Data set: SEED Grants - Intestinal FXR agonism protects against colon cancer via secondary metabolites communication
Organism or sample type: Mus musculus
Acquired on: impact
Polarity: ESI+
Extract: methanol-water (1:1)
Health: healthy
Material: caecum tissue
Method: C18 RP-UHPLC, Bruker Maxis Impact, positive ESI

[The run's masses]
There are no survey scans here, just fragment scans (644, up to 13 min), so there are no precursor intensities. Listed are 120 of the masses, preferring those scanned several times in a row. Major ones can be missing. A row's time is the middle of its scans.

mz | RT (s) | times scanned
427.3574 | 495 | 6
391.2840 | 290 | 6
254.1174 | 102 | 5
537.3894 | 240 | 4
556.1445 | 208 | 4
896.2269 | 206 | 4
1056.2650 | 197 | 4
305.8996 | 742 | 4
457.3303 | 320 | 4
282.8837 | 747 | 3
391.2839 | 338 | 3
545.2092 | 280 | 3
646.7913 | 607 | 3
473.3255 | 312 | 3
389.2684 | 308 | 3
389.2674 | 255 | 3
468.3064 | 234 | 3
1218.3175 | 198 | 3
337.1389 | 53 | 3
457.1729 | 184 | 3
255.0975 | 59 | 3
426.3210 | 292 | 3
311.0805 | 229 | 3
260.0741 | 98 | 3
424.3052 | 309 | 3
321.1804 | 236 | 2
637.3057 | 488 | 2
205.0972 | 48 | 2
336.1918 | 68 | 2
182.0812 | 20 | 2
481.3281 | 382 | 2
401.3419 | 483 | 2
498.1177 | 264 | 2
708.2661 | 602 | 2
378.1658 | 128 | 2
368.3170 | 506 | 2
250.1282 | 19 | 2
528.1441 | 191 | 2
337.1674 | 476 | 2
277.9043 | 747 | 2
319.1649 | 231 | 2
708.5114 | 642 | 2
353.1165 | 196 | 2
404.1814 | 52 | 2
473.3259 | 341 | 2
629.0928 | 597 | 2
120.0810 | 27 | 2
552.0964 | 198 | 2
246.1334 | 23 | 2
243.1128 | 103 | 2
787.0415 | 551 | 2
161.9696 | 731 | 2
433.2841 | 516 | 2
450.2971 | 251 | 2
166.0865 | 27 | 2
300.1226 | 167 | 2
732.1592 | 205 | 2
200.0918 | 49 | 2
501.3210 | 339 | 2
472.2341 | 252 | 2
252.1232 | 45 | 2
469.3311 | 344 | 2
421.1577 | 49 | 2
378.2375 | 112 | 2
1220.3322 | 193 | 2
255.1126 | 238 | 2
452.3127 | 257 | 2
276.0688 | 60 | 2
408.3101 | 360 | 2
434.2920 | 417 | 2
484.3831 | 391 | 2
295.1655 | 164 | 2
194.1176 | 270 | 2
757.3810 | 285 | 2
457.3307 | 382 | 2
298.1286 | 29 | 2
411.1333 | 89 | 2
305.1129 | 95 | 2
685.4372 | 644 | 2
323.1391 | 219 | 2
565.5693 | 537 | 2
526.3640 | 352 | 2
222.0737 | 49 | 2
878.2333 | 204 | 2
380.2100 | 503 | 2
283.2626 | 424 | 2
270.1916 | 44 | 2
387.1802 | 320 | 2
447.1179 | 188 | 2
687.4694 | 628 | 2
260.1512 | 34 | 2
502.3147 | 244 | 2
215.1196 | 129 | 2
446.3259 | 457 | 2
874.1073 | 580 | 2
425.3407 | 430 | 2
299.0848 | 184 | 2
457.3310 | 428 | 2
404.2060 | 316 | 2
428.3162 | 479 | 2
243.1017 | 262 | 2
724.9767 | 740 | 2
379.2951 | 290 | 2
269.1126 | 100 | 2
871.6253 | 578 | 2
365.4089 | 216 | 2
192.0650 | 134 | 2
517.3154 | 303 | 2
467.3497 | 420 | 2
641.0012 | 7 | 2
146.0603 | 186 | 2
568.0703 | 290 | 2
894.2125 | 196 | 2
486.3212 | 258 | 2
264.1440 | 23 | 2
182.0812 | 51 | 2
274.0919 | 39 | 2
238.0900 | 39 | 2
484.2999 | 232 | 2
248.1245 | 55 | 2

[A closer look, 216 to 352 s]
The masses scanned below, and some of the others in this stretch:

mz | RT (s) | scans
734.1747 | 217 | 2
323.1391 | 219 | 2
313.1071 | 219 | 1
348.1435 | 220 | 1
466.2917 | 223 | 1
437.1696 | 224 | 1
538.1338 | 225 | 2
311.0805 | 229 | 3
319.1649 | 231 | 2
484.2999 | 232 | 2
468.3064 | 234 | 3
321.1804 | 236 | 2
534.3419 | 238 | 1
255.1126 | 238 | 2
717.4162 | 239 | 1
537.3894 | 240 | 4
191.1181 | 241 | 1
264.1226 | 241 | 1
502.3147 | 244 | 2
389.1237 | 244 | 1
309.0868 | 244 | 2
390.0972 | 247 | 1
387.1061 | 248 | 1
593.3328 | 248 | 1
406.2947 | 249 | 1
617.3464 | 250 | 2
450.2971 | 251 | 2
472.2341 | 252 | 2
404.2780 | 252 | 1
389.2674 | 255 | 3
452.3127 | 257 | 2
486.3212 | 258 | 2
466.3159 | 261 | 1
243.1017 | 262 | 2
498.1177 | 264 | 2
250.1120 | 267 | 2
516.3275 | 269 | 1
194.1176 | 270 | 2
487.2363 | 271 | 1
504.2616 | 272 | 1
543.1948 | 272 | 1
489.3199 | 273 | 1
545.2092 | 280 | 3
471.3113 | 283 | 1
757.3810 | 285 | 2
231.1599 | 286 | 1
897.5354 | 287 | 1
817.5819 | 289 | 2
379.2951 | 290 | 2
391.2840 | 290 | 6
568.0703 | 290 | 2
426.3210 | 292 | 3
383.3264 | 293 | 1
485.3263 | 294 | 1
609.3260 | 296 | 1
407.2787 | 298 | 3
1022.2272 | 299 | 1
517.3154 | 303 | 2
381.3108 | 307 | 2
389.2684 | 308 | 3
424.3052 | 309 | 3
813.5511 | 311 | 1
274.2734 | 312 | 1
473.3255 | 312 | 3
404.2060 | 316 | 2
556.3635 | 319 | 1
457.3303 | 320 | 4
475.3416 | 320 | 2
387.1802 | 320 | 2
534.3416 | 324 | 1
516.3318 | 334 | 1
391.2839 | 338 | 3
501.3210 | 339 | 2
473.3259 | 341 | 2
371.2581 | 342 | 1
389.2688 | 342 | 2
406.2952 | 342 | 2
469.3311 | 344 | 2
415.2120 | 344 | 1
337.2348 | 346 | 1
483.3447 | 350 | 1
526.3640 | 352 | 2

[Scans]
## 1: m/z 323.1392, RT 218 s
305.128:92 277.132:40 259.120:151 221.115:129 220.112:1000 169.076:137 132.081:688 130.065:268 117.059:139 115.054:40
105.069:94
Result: Ion C19H19N2O3+, likely [M+H]+ of C19H18N2O3; structure open.
Assigned peaks: 305.128: C19H17N2O2+ (loss of H2O); 259.120: C15H17NO3+•; 220.112: C16H14N+ (loss of C3H5NO3); 169.076: C11H9N2+ (loss of C8H10O3); 132.081: C9H10N+ (loss of C10H9NO3); 130.065: C9H8N+ (loss of C10H11NO3); 115.054: C9H7+; 105.069: C8H9+
Possible structures for C19H18N2O3 [M+H]+ (probability): O=C(CNC(Cc1ccccc1)C(=O)O)c1c[nH]c2ccccc12 (in silico) (16%); something else (84%)

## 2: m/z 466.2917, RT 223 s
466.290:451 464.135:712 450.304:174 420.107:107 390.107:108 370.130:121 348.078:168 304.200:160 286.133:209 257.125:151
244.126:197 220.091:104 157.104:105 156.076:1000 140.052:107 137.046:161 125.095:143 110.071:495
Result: By mass alone: 110.071 C5H8N3+. Possible markers: 110.071 (histidine immonium). No confident formula. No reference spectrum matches.

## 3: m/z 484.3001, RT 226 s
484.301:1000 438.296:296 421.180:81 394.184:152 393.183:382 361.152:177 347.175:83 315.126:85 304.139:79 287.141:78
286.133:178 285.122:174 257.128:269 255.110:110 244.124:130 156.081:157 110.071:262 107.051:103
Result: Neutral losses: CH2O2 to 438.296. By mass alone: 156.081 C11H10N+, 110.071 C5H8N3+. Possible markers: 110.071 (histidine immonium). No confident formula. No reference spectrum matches.

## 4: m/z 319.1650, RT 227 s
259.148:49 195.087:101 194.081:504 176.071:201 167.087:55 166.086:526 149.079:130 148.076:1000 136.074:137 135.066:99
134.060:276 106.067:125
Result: Ion C17H23N2O4+, likely [M+H]+ of C17H22N2O4; structure open.
Assigned peaks: 194.081: C10H12NO3+ (loss of C7H11NO); 176.071: C10H10NO2+ (loss of C7H13NO2); 166.086: C9H12NO2+ (loss of C8H11NO2); 148.076: C9H10NO+ (loss of C8H13NO3); 134.060: C8H8NO+ (loss of C9H15NO3)

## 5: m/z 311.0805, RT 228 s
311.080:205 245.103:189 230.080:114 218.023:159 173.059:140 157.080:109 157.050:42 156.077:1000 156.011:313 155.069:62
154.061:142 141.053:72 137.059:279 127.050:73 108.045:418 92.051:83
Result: [M+H]+ of C12H14N4O4S, probably Sulfadimethoxine, COc1cc(NS(=O)(=O)c2ccc(N)cc2)nc(OC)n1. Likely class: Benzene and substituted derivatives.
Assigned peaks: 311.080: C12H15N4O4S+ (precursor); 245.103: C12H13N4O2+ (loss of H2O2S); 230.080: C11H10N4O2+•; 218.023: C6H8N3O4S+ from *S(=O)(=O)Nc1cc(OC)nc(OC)n1; 173.059: C9H7N3O+•; 157.050: C7H9O4+ (loss of C5H6N4S); 156.077: C6H10N3O2+ from *Nc1cc(OC)nc(OC)n1; 156.011: C6H6NO2S+ from *S(=O)(=O)c1ccc(N)cc1; 154.061: C6H8N3O2+ from *Nc1cc(OC)nc(OC)n1; 137.059: C8H9O2+ (loss of C4H6N4O2S); 127.050: C5H7N2O2+ (loss of C7H8N2O2S); 108.045: C6H6NO+
Possible structures for C12H14N4O4S [M+H]+ (probability): Sulfadimethoxine, COc1cc(NS(=O)(=O)c2ccc(N)cc2)nc(OC)n1 (77%); sulphamoprine, COc1cc(OC)nc(NS(=O)(=O)c2ccc(N)cc2)n1 (9%); Sulfadoxine, COc1ncnc(NS(=O)(=O)c2ccc(N)cc2)c1OC (5%); something else (9%)

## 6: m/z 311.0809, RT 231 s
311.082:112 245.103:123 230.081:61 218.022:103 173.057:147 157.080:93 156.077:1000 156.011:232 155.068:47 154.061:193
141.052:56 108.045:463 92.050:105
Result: [M+H]+ of C12H14N4O4S, probably Sulfadimethoxine, COc1cc(NS(=O)(=O)c2ccc(N)cc2)nc(OC)n1.
Assigned peaks: 311.082: C12H15N4O4S+ (precursor); 245.103: C12H13N4O2+ (loss of H2O2S); 173.057: C6H9N2O4+ (loss of C6H6N2S); 156.077: C6H10N3O2+ from *Nc1cc(OC)nc(OC)n1; 156.011: C6H6NO2S+ from *S(=O)(=O)c1ccc(N)cc1; 154.061: C6H8N3O2+ from *Nc1cc(OC)nc(OC)n1; 108.045: C6H6NO+; 92.050: C6H6N+ from *c1ccc(N)cc1
Possible structures for C12H14N4O4S [M+H]+ (probability): Sulfadimethoxine, COc1cc(NS(=O)(=O)c2ccc(N)cc2)nc(OC)n1 (78%); sulphamoprine, COc1cc(OC)nc(NS(=O)(=O)c2ccc(N)cc2)n1 (9%); Sulfadoxine, COc1ncnc(NS(=O)(=O)c2ccc(N)cc2)c1OC (5%); something else (8%)

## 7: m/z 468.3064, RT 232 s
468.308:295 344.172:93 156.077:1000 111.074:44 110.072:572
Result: Ion C24H42N3O6+, likely [M+H]+ of C24H41N3O6; structure open.
Assigned peaks: 468.308: C24H42N3O6+ (precursor); 156.077: C6H10N3O2+; 110.072: C5H8N3+

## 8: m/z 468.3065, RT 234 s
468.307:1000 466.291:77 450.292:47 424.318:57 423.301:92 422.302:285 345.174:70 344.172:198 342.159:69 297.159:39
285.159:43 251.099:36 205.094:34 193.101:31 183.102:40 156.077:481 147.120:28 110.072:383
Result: Composition C24H42N3O6+; not identified further.
Assigned peaks: 468.307: C24H42N3O6+ (precursor); 424.318: C23H42N3O4+ (loss of CO2); 422.302: C23H40N3O4+ (loss of CH2O2); 193.101: C15H13+; 183.102: C10H15O3+; 156.077: C6H10N3O2+; 110.072: C5H8N3+
Possible structures for C24H41N3O6 [M+H]+ (probability): CCCCCCCCC1OOC(CCCCCCCC(=O)NC(Cc2cnc[nH]2)C(=O)O)O1 (in silico) (11%); something else (89%)

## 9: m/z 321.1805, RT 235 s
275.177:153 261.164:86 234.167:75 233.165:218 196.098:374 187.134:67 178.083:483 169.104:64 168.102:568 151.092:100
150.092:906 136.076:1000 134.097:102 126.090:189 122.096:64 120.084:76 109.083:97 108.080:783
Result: Ion C17H25N2O4+, likely [M+H]+ of C17H24N2O4; structure open.
Assigned peaks: 275.177: C16H23N2O2+ (loss of CH2O2); 233.165: C14H21N2O+ (loss of C3H4O3); 196.098: C10H14NO3+ (loss of C7H11NO); 187.134: C10H19O3+ (loss of C7H6N2O); 168.102: C9H14NO2+ (loss of C8H11NO2); 150.092: C9H12NO+ (loss of C8H13NO3); 136.076: C8H10NO+ (loss of C9H15NO3); 134.097: C9H12N+ (loss of C8H13NO4); 122.096: C8H12N+ (loss of C9H13NO4); 108.080: C7H10N+

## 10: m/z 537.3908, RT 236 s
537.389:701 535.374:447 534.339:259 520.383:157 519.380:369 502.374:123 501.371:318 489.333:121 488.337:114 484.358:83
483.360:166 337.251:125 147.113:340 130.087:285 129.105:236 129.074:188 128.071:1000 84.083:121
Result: Composition C30H53N2O6+; not identified further.
Assigned peaks: 537.389: C30H53N2O6+ (precursor); 519.380: C30H51N2O5+ (loss of H2O); 501.371: C30H49N2O4+ (loss of 2 H2O); 489.333: C28H45N2O5+; 488.337: C29H46NO5+; 483.360: C30H47N2O3+ (loss of 3 H2O); 337.251: C19H33N2O3+; 147.113: C6H15N2O2+; 130.087: C6H12NO2+; 128.071: C6H10NO2+

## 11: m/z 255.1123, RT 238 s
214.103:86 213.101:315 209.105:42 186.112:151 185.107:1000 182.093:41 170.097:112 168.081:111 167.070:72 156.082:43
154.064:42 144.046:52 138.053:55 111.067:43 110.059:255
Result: Composition C15H15N2O2+; not identified further.
Assigned peaks: 185.107: C12H13N2+ (loss of C3H2O2); 170.097: C12H12N+ (loss of C3H3NO2); 168.081: C12H10N+ (loss of C3H5NO2); 156.082: C11H10N+ (loss of C4H5NO2)

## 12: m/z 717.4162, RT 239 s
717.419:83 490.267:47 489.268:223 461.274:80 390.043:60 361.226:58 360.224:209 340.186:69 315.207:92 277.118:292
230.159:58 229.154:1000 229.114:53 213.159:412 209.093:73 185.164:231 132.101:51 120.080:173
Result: Ion C36H57N6O9+, likely [M+H]+ of C36H56N6O9; structure open.
Assigned peaks: 717.419: C36H57N6O9+ (precursor); 490.267: C24H36N5O6+; 489.268: C20H37N6O8+; 360.224: C15H30N5O5+; 315.207: C19H27N2O2+; 229.114: C5H17N4O6+; 209.093: C10H13N2O3+; 120.080: C8H10N+

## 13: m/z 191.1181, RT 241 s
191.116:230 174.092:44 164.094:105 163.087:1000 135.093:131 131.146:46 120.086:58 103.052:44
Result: Ion C11H15N2O+, likely [M+H]+ of C11H14N2O; structure open.
Assigned peaks: 174.092: C11H12NO+ (loss of NH3); 164.094: C9H12N2O+•; 163.087: C9H11N2O+ (loss of C2H4)

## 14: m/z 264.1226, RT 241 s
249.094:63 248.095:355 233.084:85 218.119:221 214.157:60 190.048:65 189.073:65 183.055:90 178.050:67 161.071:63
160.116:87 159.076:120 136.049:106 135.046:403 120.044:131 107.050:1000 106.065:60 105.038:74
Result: Ion C14H18NO4+, likely [M+H]+ of C14H17NO4; structure open.
Assigned peaks: 218.119: C13H16NO2+ (loss of CH2O2); 178.050: C9H8NO3+ (loss of C5H10O); 107.050: C7H7O+ (loss of C7H11NO3); 106.065: C7H8N+ (loss of C7H10O4)
Possible structures for C14H17NO4 [M+H]+ (probability): CCOC(=O)C=C(C)NC(C(=O)O)c1ccccc1 (10%); something else (90%)

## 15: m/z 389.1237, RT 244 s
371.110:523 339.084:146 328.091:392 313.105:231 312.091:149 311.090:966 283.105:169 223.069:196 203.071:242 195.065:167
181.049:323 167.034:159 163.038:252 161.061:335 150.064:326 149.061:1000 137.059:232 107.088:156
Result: Composition C20H21O8+; not identified further. This scan alone may not settle the call.

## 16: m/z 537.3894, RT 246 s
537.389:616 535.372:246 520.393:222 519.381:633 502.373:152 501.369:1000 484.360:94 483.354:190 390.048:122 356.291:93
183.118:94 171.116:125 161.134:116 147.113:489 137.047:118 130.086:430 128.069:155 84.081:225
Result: Ion C30H53N2O6+, likely [M+H]+ of C30H52N2O6; structure open.
Assigned peaks: 537.389: C30H53N2O6+ (precursor); 519.381: C30H51N2O5+ (loss of H2O); 501.369: C30H49N2O4+ (loss of 2 H2O); 183.118: C14H15+; 171.116: C13H15+; 161.134: C12H17+; 147.113: C6H15N2O2+; 137.047: C7H7NO2+•; 130.086: C6H12NO2+; 84.081: C5H10N+

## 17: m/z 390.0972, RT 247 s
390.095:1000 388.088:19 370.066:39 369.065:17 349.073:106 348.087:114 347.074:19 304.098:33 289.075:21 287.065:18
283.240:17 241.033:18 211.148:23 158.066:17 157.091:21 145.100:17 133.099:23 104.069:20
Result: Neutral losses: C2H2O to 348.087, C3H2O3 to 304.098. No confident formula. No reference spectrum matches.

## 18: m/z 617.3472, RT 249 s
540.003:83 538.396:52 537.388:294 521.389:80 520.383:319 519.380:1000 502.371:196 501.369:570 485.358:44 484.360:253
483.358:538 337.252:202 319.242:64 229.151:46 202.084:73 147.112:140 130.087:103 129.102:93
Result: Ion C30H53N2O9S+, likely [M+H]+ of C30H52N2O9S; structure open. Likely class: Steroids and steroid derivatives.
Assigned peaks: 519.380: C30H51N2O5+ (loss of H2O4S); 485.358: C26H49N2O6+ (loss of C4H4O3S); 483.358: C27H49NO6+•; 130.087: C6H12NO2+; 129.102: C6H13N2O+
Possible structures for C30H52N2O9S [M+H]+ (probability): CC(CCC(=O)NC(CCCCN)C(=O)O)C1CCC2C3C(O)CC4CC(OS(=O)(=O)O)CCC4(C)C3CC(O)C12C (in silico) (11%); something else (89%)

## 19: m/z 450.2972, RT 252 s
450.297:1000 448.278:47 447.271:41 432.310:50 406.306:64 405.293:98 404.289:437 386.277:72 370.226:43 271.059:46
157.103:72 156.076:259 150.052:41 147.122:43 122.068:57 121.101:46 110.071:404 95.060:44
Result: Composition C24H40N3O5+; not identified further. This scan alone may not settle the call.

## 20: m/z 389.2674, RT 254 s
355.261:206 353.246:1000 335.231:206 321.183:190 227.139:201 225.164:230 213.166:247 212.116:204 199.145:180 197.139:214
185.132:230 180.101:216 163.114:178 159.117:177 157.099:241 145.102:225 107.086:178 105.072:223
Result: Composition C24H37O4+; not identified further. Some main peaks are unassigned, so the spectrum may be mixed.

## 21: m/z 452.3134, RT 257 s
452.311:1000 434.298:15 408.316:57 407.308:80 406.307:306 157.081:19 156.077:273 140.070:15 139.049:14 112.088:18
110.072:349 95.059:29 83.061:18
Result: Ion C24H42N3O5+, likely [M+H]+ of C24H41N3O5; structure open. Likely class: Carboxylic acids and derivatives.
Assigned peaks: 452.311: C24H42N3O5+ (precursor); 406.307: C23H40N3O3+ (loss of CH2O2); 156.077: C6H10N3O2+; 140.070: C7H10NO2+; 110.072: C5H8N3+; 83.061: C4H7N2+
Possible structures for C24H41N3O5 [M+H]+ (probability): O=C(O)CCCCCCCCCCCCCCCCC(=O)NC(Cc1cnc[nH]1)C(=O)O (in silico) (12%); O=C(CCCCCCCC1OC1CCCCCCCCO)NC(Cc1cnc[nH]1)C(=O)O (in silico) (4%); something else (84%)

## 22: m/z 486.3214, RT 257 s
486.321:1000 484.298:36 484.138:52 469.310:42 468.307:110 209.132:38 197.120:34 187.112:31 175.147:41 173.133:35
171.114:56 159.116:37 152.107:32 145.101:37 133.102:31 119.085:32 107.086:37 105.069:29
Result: Best ion formula, uncertain: C29H44NO5+.

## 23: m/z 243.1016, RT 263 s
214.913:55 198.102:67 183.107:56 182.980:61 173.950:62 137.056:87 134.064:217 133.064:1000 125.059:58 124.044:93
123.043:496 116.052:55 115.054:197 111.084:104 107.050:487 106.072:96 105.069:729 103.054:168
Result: Best ion formula, uncertain: C15H15O3+. This scan alone may not settle the call.

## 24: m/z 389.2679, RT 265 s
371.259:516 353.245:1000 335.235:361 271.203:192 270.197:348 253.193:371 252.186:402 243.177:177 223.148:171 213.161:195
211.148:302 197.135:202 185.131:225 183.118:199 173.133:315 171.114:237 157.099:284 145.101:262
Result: Composition C24H37O4+; not identified further.

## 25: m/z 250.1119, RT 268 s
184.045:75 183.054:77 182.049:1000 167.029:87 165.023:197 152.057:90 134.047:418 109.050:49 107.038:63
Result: Best ion formula, uncertain: C11H16N5S+. This scan alone may not settle the call.
Assigned peaks: 182.049: C6H8N5S+ (loss of C5H8); 165.023: C6H5N4S+ (loss of C5H11N); 134.047: C5H4N5+ (loss of C6H12S)
Possible structures for C11H15N5S [M+H]+ (probability): N-(3-methylbut-2-enyl)-2-methylsulfanyl-7H-purin-6-amine, CSc1nc(NCC=C(C)C)c2[nH]cnc2n1 (26%); something else (74%)

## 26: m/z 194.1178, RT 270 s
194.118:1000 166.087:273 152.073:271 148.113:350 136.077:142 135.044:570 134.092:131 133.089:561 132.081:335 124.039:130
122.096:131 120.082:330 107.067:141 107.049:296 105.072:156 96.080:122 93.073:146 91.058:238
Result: Ion C11H16NO2+, likely [M+H]+ of C11H15NO2; structure open.
Assigned peaks: 194.118: C11H16NO2+ (precursor); 166.087: C9H12NO2+ (loss of C2H4); 148.113: C10H14N+ (loss of CH2O2); 136.077: C8H10NO+ (loss of C3H6O); 135.044: C8H7O2+ (loss of C3H9N); 133.089: C9H11N+•; 132.081: C9H10N+ (loss of C2H6O2); 124.039: C6H6NO2+ (loss of C5H10); 107.049: C7H7O+ (loss of C4H9NO); 96.080: C6H10N+ (loss of C5H6O2)
Possible structures for C11H15NO2 [M+H]+ (probability): 2-hydroxy-N-methyl-N-(2-methylphenyl)propanamide, Cc1ccccc1N(C)C(=O)C(C)O (15%); something else (85%)

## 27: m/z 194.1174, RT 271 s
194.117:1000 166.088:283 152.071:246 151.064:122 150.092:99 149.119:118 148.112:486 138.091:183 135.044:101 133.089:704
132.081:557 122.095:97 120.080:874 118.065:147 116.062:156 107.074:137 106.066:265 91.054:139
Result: Ion C11H16NO2+, likely [M+H]+ of C11H15NO2; structure open.
Assigned peaks: 194.117: C11H16NO2+ (precursor); 152.071: C8H10NO2+ (loss of C3H6); 151.064: C8H9NO2+•; 150.092: C9H12NO+ (loss of C2H4O); 148.112: C10H14N+ (loss of CH2O2); 135.044: C8H7O2+ (loss of C3H9N); 133.089: C9H11N+•; 132.081: C9H10N+ (loss of C2H6O2); 120.080: C8H10N+ (loss of C3H6O2); 118.065: C8H8N+ (loss of C3H8O2); 116.062: C9H8+•; 107.074: C7H9N+•; 106.066: C7H8N+ (loss of C4H8O2); 91.054: C7H7+ (loss of C4H9NO2)

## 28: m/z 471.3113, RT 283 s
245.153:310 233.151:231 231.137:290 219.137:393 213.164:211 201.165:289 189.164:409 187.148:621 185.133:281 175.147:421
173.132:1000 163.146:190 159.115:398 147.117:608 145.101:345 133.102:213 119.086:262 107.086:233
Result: Composition C29H43O5+; not identified further.
Assigned peaks: 245.153: C16H21O2+; 213.164: C16H21+; 201.165: C15H21+; 189.164: C14H21+; 187.148: C14H19+; 185.133: C14H17+; 173.132: C13H17+; 147.117: C11H15+; 145.101: C11H13+; 133.102: C10H13+; 119.086: C9H11+; 107.086: C8H11+

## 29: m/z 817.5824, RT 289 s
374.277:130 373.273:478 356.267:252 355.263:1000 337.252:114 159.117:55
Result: Composition C48H81O10+; not identified further. Likely class: Steroids and steroid derivatives.
Assigned peaks: 373.273: C24H37O3+; 355.263: C24H35O2+; 337.252: C24H33O+; 159.117: C12H15+

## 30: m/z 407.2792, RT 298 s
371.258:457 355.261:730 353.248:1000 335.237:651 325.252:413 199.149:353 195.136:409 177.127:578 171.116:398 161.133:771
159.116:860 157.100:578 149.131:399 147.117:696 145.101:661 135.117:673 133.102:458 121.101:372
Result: Composition C24H39O5+; not identified further.
Assigned peaks: 371.258: C24H35O3+ (loss of 2 H2O); 353.248: C24H33O2+ (loss of 3 H2O); 335.237: C24H31O+; 325.252: C23H33O+; 199.149: C15H19+; 177.127: C12H17O+; 171.116: C13H15+; 161.133: C12H17+; 159.116: C12H15+; 147.117: C11H15+; 145.101: C11H13+; 135.117: C10H15+; 121.101: C9H13+

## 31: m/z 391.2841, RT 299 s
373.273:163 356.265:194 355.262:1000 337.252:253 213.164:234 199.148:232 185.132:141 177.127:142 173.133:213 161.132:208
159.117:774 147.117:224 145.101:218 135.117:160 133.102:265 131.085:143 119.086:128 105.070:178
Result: Composition C24H39O4+; not identified further.
Assigned peaks: 373.273: C24H37O3+ (loss of H2O); 355.262: C24H35O2+ (loss of 2 H2O); 337.252: C24H33O+ (loss of 3 H2O); 213.164: C16H21+ (loss of C8H18O4); 199.148: C15H19+ (loss of C9H20O4); 185.132: C14H17+; 177.127: C12H17O+; 173.133: C13H17+; 161.132: C12H17+; 159.117: C12H15+; 147.117: C11H15+; 145.101: C11H13+; 135.117: C10H15+; 133.102: C10H13+; 131.085: C10H11+; 119.086: C9H11+; 105.070: C8H9+

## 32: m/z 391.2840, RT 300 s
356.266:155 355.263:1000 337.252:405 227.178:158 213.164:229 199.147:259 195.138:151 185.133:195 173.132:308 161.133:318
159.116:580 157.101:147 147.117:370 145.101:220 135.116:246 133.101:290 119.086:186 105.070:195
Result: Composition C24H39O4+; not identified further. Likely class: Steroids and steroid derivatives.
Assigned peaks: 355.263: C24H35O2+ (loss of 2 H2O); 337.252: C24H33O+ (loss of 3 H2O); 213.164: C16H21+ (loss of C8H18O4); 195.138: C12H19O2+ (loss of C12H20O2); 185.133: C14H17+; 173.132: C13H17+; 161.133: C12H17+; 157.101: C12H13+; 147.117: C11H15+; 145.101: C11H13+; 135.116: C10H15+; 133.101: C10H13+; 119.086: C9H11+; 105.070: C8H9+

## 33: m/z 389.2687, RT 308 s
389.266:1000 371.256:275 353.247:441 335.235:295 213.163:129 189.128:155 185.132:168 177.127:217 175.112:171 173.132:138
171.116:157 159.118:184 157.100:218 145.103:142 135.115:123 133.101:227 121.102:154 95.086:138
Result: [M+H]+ of C24H36O4; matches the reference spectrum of CC(CCC(=O)O)C1CCC2C3CC(=O)C4CC(=O)CCC4(C)C3CCC12C.
Assigned peaks: 389.266: C24H37O4+ (precursor); 353.247: C24H33O2+ (loss of 2 H2O); 213.163: C16H21+ (loss of C8H16O4); 189.128: C13H17O+; 185.132: C14H17+; 177.127: C12H17O+; 175.112: C12H15O+; 173.132: C13H17+; 171.116: C13H15+; 159.118: C12H15+; 133.101: C10H13+; 121.102: C9H13+; 95.086: C7H11+

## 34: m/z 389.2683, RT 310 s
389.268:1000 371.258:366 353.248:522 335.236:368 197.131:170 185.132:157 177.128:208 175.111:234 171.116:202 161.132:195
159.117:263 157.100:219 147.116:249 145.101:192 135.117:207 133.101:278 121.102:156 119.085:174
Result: [M+H]+ of C24H36O4; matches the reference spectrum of C1(C(C)CCC(=O)O)CCC2C3CC(=O)C4CC(=O)CCC4(C)C3CCC12C. The spectrum does not separate it from CC(CCC(=O)O)C1CCC2C3C(=O)CC4CC(=O)CCC4(C)C3CCC12C.
Assigned peaks: 389.268: C24H37O4+ (precursor); 371.258: C24H35O3+ (loss of H2O); 353.248: C24H33O2+ (loss of 2 H2O); 335.236: C24H31O+ (loss of 3 H2O); 185.132: C14H17+; 177.128: C12H17O+; 175.111: C12H15O+; 161.132: C12H17+; 159.117: C12H15+; 145.101: C11H13+; 135.117: C10H15+; 133.101: C10H13+; 121.102: C9H13+; 119.085: C9H11+

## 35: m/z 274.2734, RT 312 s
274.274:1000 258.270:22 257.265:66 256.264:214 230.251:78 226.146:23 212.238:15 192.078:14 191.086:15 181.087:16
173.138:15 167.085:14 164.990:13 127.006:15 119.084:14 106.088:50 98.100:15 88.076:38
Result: Composition C16H36NO2+; not identified further.
Assigned peaks: 274.274: C16H36NO2+ (precursor); 256.264: C16H34NO+ (loss of H2O); 212.238: C14H30N+ (loss of C2H6O2); 88.076: C4H10NO+ (loss of C12H26O)
Possible structures (probability): Palmitic acid, CCCCCCCCCCCCCCCC(=O)O as [M+NH4]+ (28%); Lauryldiethanolamine, CCCCCCCCCCCCN(CCO)CCO as [M+H]+ (8%); something else (64%)

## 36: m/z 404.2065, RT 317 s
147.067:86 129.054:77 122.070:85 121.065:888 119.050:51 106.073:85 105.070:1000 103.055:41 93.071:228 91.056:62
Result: Ion C22H30NO6+, likely [M+NH4]+ of C22H26O6; structure open.
Assigned peaks: 129.054: C6H9O3+; 121.065: C8H9O+; 119.050: C8H7O+; 105.070: C8H9+; 103.055: C8H7+; 93.071: C7H9+
Possible structures for C22H26O6 [M+NH4]+ (probability): Cc1ccc(C2OC3COC(c4ccc(C)cc4)OC3C(C(O)CO)O2)cc1 (47%); Cc1ccc(C2OCC(C(O)C(O)C3COC(c4ccc(C)cc4)O3)O2)cc1 (9%); Cc1ccccc1C1OC2COC(c3ccccc3C)OC2C(C(O)CO)O1 (4%); Cc1ccc(C2OCC(C3OC(c4ccc(C)cc4)OC3C(O)CO)O2)cc1 (3%); something else (37%)

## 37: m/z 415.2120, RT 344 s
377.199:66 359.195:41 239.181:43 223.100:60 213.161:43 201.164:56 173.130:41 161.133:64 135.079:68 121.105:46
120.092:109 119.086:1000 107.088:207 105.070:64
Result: Composition C24H31O6+; not identified further.
Assigned peaks: 239.181: C18H23+ (loss of C6H8O6); 201.164: C15H21+; 161.133: C12H17+; 119.086: C9H11+; 105.070: C8H9+
Possible structures (probability): Gelomulide O, CC(=O)OC1CC(OC(C)=O)C2(C)C(CCC34OC3C3=C(C)C(=O)OC3CC42)C1(C)C as [M+H-H2O]+ (21%); Dimethyldibenzylidene sorbitol, Cc1ccc(C2OC3COC(c4ccc(C)c(C)c4)OC3C(C(O)CO)O2)cc1C as [M+H]+ (19%); CCc1ccc(C2OC3COC(c4ccc(CC)cc4)OC3C(C(O)CO)O2)cc1 as [M+H]+ (9%); something else (51%)

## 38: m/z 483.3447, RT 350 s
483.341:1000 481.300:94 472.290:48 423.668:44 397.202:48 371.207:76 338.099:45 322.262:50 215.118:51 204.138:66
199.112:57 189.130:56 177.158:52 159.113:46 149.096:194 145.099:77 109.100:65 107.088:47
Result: By mass alone: 159.113 C7H15N2O2+, 149.096 C10H13O+. No confident formula. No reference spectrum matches.

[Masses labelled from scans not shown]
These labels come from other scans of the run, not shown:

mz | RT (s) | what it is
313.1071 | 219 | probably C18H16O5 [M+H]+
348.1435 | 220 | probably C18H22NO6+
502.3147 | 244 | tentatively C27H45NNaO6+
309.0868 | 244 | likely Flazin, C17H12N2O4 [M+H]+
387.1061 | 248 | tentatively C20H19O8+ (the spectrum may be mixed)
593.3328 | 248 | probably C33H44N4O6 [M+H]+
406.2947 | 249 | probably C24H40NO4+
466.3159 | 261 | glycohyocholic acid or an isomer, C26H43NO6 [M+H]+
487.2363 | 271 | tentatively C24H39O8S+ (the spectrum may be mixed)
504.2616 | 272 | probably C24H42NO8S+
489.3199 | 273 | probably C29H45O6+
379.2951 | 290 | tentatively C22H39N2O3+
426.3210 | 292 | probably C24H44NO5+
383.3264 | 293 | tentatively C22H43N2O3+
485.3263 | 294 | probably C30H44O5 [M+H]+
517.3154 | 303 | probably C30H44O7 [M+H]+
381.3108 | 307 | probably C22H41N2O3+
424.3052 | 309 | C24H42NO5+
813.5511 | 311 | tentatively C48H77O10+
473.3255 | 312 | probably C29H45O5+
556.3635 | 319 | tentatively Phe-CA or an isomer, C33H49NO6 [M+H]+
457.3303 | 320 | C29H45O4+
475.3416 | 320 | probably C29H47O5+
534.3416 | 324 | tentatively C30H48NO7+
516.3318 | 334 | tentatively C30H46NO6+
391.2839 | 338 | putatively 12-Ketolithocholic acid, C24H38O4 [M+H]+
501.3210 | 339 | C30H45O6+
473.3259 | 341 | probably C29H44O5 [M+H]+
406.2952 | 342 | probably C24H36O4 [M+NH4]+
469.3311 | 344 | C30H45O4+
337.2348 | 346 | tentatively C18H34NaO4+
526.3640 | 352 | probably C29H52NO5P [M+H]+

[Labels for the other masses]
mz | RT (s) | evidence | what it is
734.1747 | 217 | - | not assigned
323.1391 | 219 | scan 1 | probably C19H18N2O3 [M+H]+
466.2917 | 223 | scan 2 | not assigned
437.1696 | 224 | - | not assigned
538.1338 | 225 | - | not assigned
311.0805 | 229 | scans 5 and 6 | likely Sulfadimethoxine, C12H14N4O4S [M+H]+, often an added standard
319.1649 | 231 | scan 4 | probably C17H22N2O4 [M+H]+
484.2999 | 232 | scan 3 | not assigned
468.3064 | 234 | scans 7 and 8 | probably C24H41N3O6 [M+H]+
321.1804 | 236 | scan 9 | probably C17H24N2O4 [M+H]+
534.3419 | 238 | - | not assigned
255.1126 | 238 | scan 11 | C15H15N2O2+
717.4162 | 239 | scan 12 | probably C36H56N6O9 [M+H]+
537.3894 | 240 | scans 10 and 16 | probably C30H52N2O6 [M+H]+
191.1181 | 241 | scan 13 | probably C11H14N2O [M+H]+
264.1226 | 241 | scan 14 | probably C14H17NO4 [M+H]+
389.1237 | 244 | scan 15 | probably C20H21O8+
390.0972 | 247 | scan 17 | not assigned
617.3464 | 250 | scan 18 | probably C30H52N2O9S [M+H]+
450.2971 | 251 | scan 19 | probably C24H40N3O5+
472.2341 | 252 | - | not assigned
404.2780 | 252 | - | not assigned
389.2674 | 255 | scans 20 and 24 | probably C24H37O4+ (the spectrum may be mixed)
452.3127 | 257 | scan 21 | probably C24H41N3O5 [M+H]+
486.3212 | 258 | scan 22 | tentatively C29H44NO5+
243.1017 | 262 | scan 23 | tentatively C15H15O3+
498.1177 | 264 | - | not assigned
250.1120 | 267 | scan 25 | tentatively C11H16N5S+
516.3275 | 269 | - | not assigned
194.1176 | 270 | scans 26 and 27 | probably C11H15NO2 [M+H]+
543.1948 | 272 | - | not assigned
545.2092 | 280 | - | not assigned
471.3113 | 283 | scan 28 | C29H43O5+
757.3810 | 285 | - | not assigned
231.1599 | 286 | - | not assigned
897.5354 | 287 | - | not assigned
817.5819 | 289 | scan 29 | C48H81O10+
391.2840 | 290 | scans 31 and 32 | C24H39O4+
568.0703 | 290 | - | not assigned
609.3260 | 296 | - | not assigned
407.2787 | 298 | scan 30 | C24H39O5+
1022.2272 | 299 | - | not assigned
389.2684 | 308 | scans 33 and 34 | putatively CC(CCC(=O)O)C1CCC2C3CC(=O)C4CC(=O)CCC4(C)C3CCC12C, C24H36O4 [M+H]+
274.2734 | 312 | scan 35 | C16H36NO2+
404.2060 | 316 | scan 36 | probably C22H26O6 [M+NH4]+
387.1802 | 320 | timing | probably [M+H]+ of the molecule that gives 404.2060 (C22H26O6)
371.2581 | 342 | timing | probably [M+H-H2O]+ of the molecule that gives 406.2952 (C24H36O4)
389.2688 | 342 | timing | probably [M+H]+ of the molecule that gives 406.2952 (C24H36O4)
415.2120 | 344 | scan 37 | C24H31O6+
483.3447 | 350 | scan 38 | not assigned

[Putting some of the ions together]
- At 316 s, 2 masses probably come from one molecule, C22H26O6: 404.2060 [M+NH4]+ and 387.1802 [M+H]+.
- At 342 s, 3 masses probably come from one molecule, C24H36O4: 406.2952 [M+NH4]+, 389.2688 [M+H]+ and 371.2581 [M+H-H2O]+.